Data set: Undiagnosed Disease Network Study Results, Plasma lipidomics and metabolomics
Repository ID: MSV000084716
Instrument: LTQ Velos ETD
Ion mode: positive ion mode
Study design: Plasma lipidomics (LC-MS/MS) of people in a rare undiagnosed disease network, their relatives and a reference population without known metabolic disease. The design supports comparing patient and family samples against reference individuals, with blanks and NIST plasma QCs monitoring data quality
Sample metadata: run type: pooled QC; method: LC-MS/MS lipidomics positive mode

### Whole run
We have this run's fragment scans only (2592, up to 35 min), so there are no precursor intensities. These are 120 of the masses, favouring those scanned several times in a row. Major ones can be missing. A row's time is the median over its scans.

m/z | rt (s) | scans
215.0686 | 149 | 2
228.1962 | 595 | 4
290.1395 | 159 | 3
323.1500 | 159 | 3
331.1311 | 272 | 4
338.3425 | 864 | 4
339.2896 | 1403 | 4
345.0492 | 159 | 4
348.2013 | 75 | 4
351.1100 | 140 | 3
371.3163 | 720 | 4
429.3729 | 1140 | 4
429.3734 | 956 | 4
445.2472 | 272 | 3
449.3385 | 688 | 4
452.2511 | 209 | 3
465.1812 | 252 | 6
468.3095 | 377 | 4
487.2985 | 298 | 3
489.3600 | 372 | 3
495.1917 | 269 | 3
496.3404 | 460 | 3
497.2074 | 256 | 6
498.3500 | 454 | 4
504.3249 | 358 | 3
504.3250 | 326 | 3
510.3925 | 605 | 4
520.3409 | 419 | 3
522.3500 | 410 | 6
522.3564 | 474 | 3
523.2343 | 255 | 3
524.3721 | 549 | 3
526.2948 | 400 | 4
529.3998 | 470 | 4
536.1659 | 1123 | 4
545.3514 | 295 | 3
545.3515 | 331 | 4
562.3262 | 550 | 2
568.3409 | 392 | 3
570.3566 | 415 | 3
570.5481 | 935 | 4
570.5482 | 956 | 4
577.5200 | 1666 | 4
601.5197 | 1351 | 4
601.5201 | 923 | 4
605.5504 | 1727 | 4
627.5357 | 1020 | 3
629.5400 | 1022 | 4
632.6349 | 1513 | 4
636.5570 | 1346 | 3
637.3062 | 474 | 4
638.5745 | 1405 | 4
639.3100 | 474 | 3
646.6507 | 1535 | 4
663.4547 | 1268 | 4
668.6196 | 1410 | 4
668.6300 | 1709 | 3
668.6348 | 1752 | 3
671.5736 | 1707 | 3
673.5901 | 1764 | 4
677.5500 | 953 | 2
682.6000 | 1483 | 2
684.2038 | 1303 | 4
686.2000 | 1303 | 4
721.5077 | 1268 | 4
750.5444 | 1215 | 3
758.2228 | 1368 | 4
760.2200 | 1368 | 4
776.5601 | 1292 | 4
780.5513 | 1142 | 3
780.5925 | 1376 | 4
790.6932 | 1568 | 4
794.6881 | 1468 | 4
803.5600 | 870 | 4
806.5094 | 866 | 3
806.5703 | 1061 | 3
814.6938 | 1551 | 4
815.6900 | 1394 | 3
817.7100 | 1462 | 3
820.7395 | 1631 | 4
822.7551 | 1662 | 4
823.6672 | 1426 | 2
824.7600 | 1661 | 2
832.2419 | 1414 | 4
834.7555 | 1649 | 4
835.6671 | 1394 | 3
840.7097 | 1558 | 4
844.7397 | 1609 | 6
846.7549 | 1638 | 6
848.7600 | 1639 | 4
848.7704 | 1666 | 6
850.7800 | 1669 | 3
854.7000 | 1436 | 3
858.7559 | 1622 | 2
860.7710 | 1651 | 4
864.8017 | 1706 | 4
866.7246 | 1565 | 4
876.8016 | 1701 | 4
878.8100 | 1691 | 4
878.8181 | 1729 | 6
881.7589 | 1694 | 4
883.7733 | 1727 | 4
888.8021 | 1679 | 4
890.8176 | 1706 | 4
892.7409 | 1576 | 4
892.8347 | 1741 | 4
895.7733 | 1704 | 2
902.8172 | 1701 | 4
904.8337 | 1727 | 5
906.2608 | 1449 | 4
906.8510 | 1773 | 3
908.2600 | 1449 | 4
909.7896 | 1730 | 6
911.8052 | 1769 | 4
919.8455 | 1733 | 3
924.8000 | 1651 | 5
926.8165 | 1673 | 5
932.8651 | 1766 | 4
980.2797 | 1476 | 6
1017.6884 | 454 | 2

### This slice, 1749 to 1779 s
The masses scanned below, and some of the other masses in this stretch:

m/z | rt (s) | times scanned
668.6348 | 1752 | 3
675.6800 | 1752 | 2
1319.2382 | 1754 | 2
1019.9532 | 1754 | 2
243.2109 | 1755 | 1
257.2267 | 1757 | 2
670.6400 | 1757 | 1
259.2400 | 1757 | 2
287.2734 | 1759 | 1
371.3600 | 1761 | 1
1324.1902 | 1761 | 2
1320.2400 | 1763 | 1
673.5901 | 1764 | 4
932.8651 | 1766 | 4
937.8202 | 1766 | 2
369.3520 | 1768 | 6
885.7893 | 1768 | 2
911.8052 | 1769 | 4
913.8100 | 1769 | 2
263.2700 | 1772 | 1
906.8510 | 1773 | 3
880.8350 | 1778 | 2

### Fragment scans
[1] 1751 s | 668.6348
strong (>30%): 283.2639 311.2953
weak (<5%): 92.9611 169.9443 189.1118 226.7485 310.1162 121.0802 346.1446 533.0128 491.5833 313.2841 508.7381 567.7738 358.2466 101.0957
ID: Ion formula probably C45H82NO2+.
Peak assignments:
  283.2639 C18H35O2+
  311.2953 C20H39O2+

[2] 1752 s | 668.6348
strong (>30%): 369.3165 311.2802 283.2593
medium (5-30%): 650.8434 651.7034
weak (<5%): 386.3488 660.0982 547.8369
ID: Ion formula probably C45H82NO2+.

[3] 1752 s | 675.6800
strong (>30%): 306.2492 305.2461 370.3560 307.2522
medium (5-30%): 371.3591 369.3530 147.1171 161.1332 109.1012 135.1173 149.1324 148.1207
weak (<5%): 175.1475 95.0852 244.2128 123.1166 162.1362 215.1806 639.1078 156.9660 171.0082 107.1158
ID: Fragments with one fitting formula: 161.1332 C12H17+, 149.1324 C11H17+, 147.1171 C11H15+, 135.1173 C10H15+, 109.1012 C8H13+.

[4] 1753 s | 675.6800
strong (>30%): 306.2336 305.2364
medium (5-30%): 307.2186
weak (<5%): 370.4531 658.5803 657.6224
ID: Ranked ion formulas (unconfirmed): C44H87N2O2+, score 0.18.

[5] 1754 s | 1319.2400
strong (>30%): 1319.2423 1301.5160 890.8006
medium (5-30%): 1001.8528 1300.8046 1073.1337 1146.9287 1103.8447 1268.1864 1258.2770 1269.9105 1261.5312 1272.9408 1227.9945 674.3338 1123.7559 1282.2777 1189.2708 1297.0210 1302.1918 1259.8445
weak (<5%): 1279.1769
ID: Ion formula probably C90H160NO4+. Another ion of the same compound would help confirm this.

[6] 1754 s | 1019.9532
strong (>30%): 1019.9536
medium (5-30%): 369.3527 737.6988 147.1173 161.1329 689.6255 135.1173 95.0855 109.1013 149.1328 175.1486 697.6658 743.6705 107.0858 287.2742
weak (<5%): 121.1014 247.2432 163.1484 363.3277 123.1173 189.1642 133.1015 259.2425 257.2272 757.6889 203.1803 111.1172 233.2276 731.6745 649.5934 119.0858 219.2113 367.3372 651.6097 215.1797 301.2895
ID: Ion C72H123O2+, likely [M+H]+ of C72H122O2; structure open. A better scan would help confirm this.
Chance of each structure for C72H122O2 [M+H]+:
  CC(C)CCCC(C)C1CCC2C3CC=C4CC(CCCCCCCCC=CCCCCCCCC(=O)OC5CCC6(C)C(=CCC7C6CCC6(C)C(C(C)CCCC(C)C)CCC76)C5)CCC4(C)C3CCC12C, p=25%
  not listed, p=75%
Peak assignments:
  95.0855 C7H11+
  107.0858 C8H11+
  109.1013 C8H13+
  111.1172 C8H15+
  119.0858 C9H11+
  121.1014 C9H13+
  123.1173 C9H15+
  133.1015 C10H13+
  135.1173 C10H15+
  147.1173 C11H15+
  149.1328 C11H17+
  161.1329 C12H17+
  163.1484 C12H19+
  175.1486 C13H19+
  189.1642 C14H21+
  203.1803 C15H23+
  215.1797 C16H23+
  219.2113 C16H27+
  233.2276 C17H29+
  247.2432 C18H31+
  257.2272 C19H29+
  259.2425 C19H31+
  287.2742 C21H35+
  301.2895 C22H37+
  363.3277 C24H43O2+
  367.3372 C27H43+
  369.3527 C27H45+
  649.5934 C45H77O2+
  651.6097 C45H79O2+
  689.6255 C48H81O2+
  697.6658 C51H85+
  731.6745 C51H87O2+
  737.6988 C54H89+
  743.6705 C52H87O2+
  757.6889 C53H89O2+
  1019.9536 precursor

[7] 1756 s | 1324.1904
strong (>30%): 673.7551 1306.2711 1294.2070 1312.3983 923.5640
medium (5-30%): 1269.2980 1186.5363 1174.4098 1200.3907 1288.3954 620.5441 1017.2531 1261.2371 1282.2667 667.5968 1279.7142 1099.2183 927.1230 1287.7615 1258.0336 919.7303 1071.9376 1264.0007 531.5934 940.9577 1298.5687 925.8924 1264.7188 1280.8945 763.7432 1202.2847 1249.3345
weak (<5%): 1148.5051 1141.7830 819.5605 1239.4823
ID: The ion is C90H156NaO4+. Another ion of the same compound would help confirm this.

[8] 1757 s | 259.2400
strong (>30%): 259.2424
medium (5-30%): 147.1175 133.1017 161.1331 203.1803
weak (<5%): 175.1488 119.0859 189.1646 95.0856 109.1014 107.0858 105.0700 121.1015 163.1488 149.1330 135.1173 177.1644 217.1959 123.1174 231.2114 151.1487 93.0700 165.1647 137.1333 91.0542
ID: Fragments with one fitting formula: 151.1487 C11H19+, 123.1174 C9H15+, 109.1014 C8H13+, 95.0856 C7H11+.

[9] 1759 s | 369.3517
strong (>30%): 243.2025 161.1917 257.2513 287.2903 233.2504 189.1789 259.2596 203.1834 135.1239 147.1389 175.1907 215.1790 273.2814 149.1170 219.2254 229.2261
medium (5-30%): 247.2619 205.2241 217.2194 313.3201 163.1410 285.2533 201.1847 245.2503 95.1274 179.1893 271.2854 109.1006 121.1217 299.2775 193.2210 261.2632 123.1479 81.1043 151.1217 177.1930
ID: Ion formula probably C27H45+. A better scan would help confirm this. Some main peaks are unassigned, so the spectrum may be mixed.

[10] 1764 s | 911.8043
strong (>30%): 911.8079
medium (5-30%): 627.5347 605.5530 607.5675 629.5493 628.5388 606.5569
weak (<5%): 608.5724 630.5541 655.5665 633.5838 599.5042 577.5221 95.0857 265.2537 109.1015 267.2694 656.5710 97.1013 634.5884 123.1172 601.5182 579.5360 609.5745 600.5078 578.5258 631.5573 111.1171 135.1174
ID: Ion C57H108NaO6+, likely [M+Na]+ of C57H108O6; structure open. Class: Glycerolipids.
Peak assignments:
  95.0857 C7H11+
  97.1013 C7H13+
  109.1015 C8H13+
  123.1172 C9H15+
  265.2537 C18H33O+
  267.2694 C18H35O+
  577.5221 C37H69O4+
  599.5042 C37H68NaO4+
  605.5530 C39H73O4+
  627.5347 C39H72NaO4+
  633.5838 C41H77O4+
  655.5665 C41H76NaO4+
  911.8079 precursor

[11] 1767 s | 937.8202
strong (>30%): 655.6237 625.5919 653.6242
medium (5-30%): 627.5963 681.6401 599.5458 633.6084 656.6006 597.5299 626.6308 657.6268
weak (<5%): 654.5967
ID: Ion C59H110NaO6+, likely [M+Na]+ of C59H110O6; structure open. Class: Glycerolipids. A better scan would help confirm this.
Peak assignments:
  627.5963 C39H79O5+
  655.6237 C41H83O5+
  681.6401 C43H85O5+

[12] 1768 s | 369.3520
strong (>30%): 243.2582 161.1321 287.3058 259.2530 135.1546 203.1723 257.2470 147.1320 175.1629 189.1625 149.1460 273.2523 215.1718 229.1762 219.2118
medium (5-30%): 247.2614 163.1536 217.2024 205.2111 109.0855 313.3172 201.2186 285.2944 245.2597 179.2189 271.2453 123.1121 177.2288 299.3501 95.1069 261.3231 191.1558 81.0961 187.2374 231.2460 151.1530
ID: Ion formula probably C27H45+. A better scan would help confirm this. Some main peaks are unassigned, so the spectrum may be mixed.

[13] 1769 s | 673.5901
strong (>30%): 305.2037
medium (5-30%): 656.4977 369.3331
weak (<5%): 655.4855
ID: The ion is C45H78NaO2+. A better scan would help confirm this. Some main peaks are unassigned, so the spectrum may be mixed.

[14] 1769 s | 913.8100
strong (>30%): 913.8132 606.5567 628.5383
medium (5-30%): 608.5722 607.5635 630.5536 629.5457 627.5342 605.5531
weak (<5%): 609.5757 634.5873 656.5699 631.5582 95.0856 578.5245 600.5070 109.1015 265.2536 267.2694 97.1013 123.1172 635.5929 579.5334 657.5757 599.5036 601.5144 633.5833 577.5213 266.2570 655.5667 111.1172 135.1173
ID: Fragments with one fitting formula: 123.1172 C9H15+, 109.1015 C8H13+, 97.1013 C7H13+, 95.0856 C7H11+.

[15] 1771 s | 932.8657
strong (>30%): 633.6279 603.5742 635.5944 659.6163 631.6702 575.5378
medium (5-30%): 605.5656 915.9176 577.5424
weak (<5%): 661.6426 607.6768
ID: Appears at about the same time as scan 11, and the two masses fit one molecule, C59H110O6, as [M+Na]+ there and [M+NH4]+ here. That would make the ion C59H114NO6+.

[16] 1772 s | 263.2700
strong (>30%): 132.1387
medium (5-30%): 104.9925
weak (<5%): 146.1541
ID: Ion formula probably C14H35N2O2+.
Peak assignments:
  132.1387 C7H18NO+ loss of C7H17NO

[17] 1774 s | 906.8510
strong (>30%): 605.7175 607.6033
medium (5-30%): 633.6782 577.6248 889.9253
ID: Appears at about the same time as scan 10, and the two masses fit one molecule, C57H108O6, as [M+Na]+ there and [M+NH4]+ here. The ion is then C57H112NO6+.

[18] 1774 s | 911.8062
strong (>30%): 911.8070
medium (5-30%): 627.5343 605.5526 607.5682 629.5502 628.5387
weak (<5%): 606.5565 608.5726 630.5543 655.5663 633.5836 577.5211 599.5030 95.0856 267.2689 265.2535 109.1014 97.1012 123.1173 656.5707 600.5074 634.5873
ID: Ion C57H108NaO6+, likely [M+Na]+ of C57H108O6; structure open. Class: Glycerolipids.
Peak assignments:
  95.0856 C7H11+
  97.1012 C7H13+
  109.1014 C8H13+
  265.2535 C18H33O+
  267.2689 C18H35O+
  577.5211 C37H69O4+
  599.5030 C37H68NaO4+
  605.5526 C39H73O4+
  607.5682 C39H75O4+
  627.5343 C39H72NaO4+
  655.5663 C41H76NaO4+
  911.8070 precursor

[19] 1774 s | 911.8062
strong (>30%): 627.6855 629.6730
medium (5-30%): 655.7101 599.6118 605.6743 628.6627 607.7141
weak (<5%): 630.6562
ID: The ion is C57H108NaO6+. A better scan would help confirm this.

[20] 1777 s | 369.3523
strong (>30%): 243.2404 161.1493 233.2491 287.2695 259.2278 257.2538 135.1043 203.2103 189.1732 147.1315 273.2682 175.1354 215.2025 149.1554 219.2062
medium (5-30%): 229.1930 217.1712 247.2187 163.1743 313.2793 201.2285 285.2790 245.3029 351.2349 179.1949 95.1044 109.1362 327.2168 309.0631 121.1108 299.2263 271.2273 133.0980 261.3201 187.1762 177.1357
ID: Ion formula probably C27H45+. A better scan would help confirm this. Some main peaks are unassigned, so the spectrum may be mixed.

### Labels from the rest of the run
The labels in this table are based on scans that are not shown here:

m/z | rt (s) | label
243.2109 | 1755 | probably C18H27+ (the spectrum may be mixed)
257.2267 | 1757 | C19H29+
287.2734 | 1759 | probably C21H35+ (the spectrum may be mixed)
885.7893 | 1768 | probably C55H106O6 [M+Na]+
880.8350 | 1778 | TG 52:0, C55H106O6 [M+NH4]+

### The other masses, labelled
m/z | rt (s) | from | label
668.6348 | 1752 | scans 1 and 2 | tentatively C45H82NO2+
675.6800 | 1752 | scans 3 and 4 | unknown
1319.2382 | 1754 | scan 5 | tentatively C90H160NO4+
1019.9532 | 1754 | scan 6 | probably C72H122O2 [M+H]+
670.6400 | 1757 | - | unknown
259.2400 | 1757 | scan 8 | unknown
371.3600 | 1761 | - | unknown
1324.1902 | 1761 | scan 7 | probably C90H156NaO4+
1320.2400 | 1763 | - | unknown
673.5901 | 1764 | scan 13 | probably C45H78NaO2+ (the spectrum may be mixed)
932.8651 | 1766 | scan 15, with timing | probably [M+NH4]+ of the molecule that gives 937.8202 (C59H110O6)
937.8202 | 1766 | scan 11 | probably C59H110O6 [M+Na]+
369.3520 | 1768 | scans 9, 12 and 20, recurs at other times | tentatively C27H45+ (the spectrum may be mixed) (perhaps background, or a peak's tail)
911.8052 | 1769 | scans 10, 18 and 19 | probably C57H108O6 [M+Na]+
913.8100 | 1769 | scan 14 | unknown
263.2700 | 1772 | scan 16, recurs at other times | tentatively C14H35N2O2+ (perhaps background, or a peak's tail)
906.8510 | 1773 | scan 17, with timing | probably [M+NH4]+ of the molecule that gives 911.8052 (C57H108O6)

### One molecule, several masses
- At 1766 s, 2 masses probably come from one molecule, C59H110O6: 937.8202 [M+Na]+ and 932.8651 [M+NH4]+.
- At 1769 s, 2 masses probably come from one molecule, C57H108O6: 911.8052 [M+Na]+ and 906.8510 [M+NH4]+.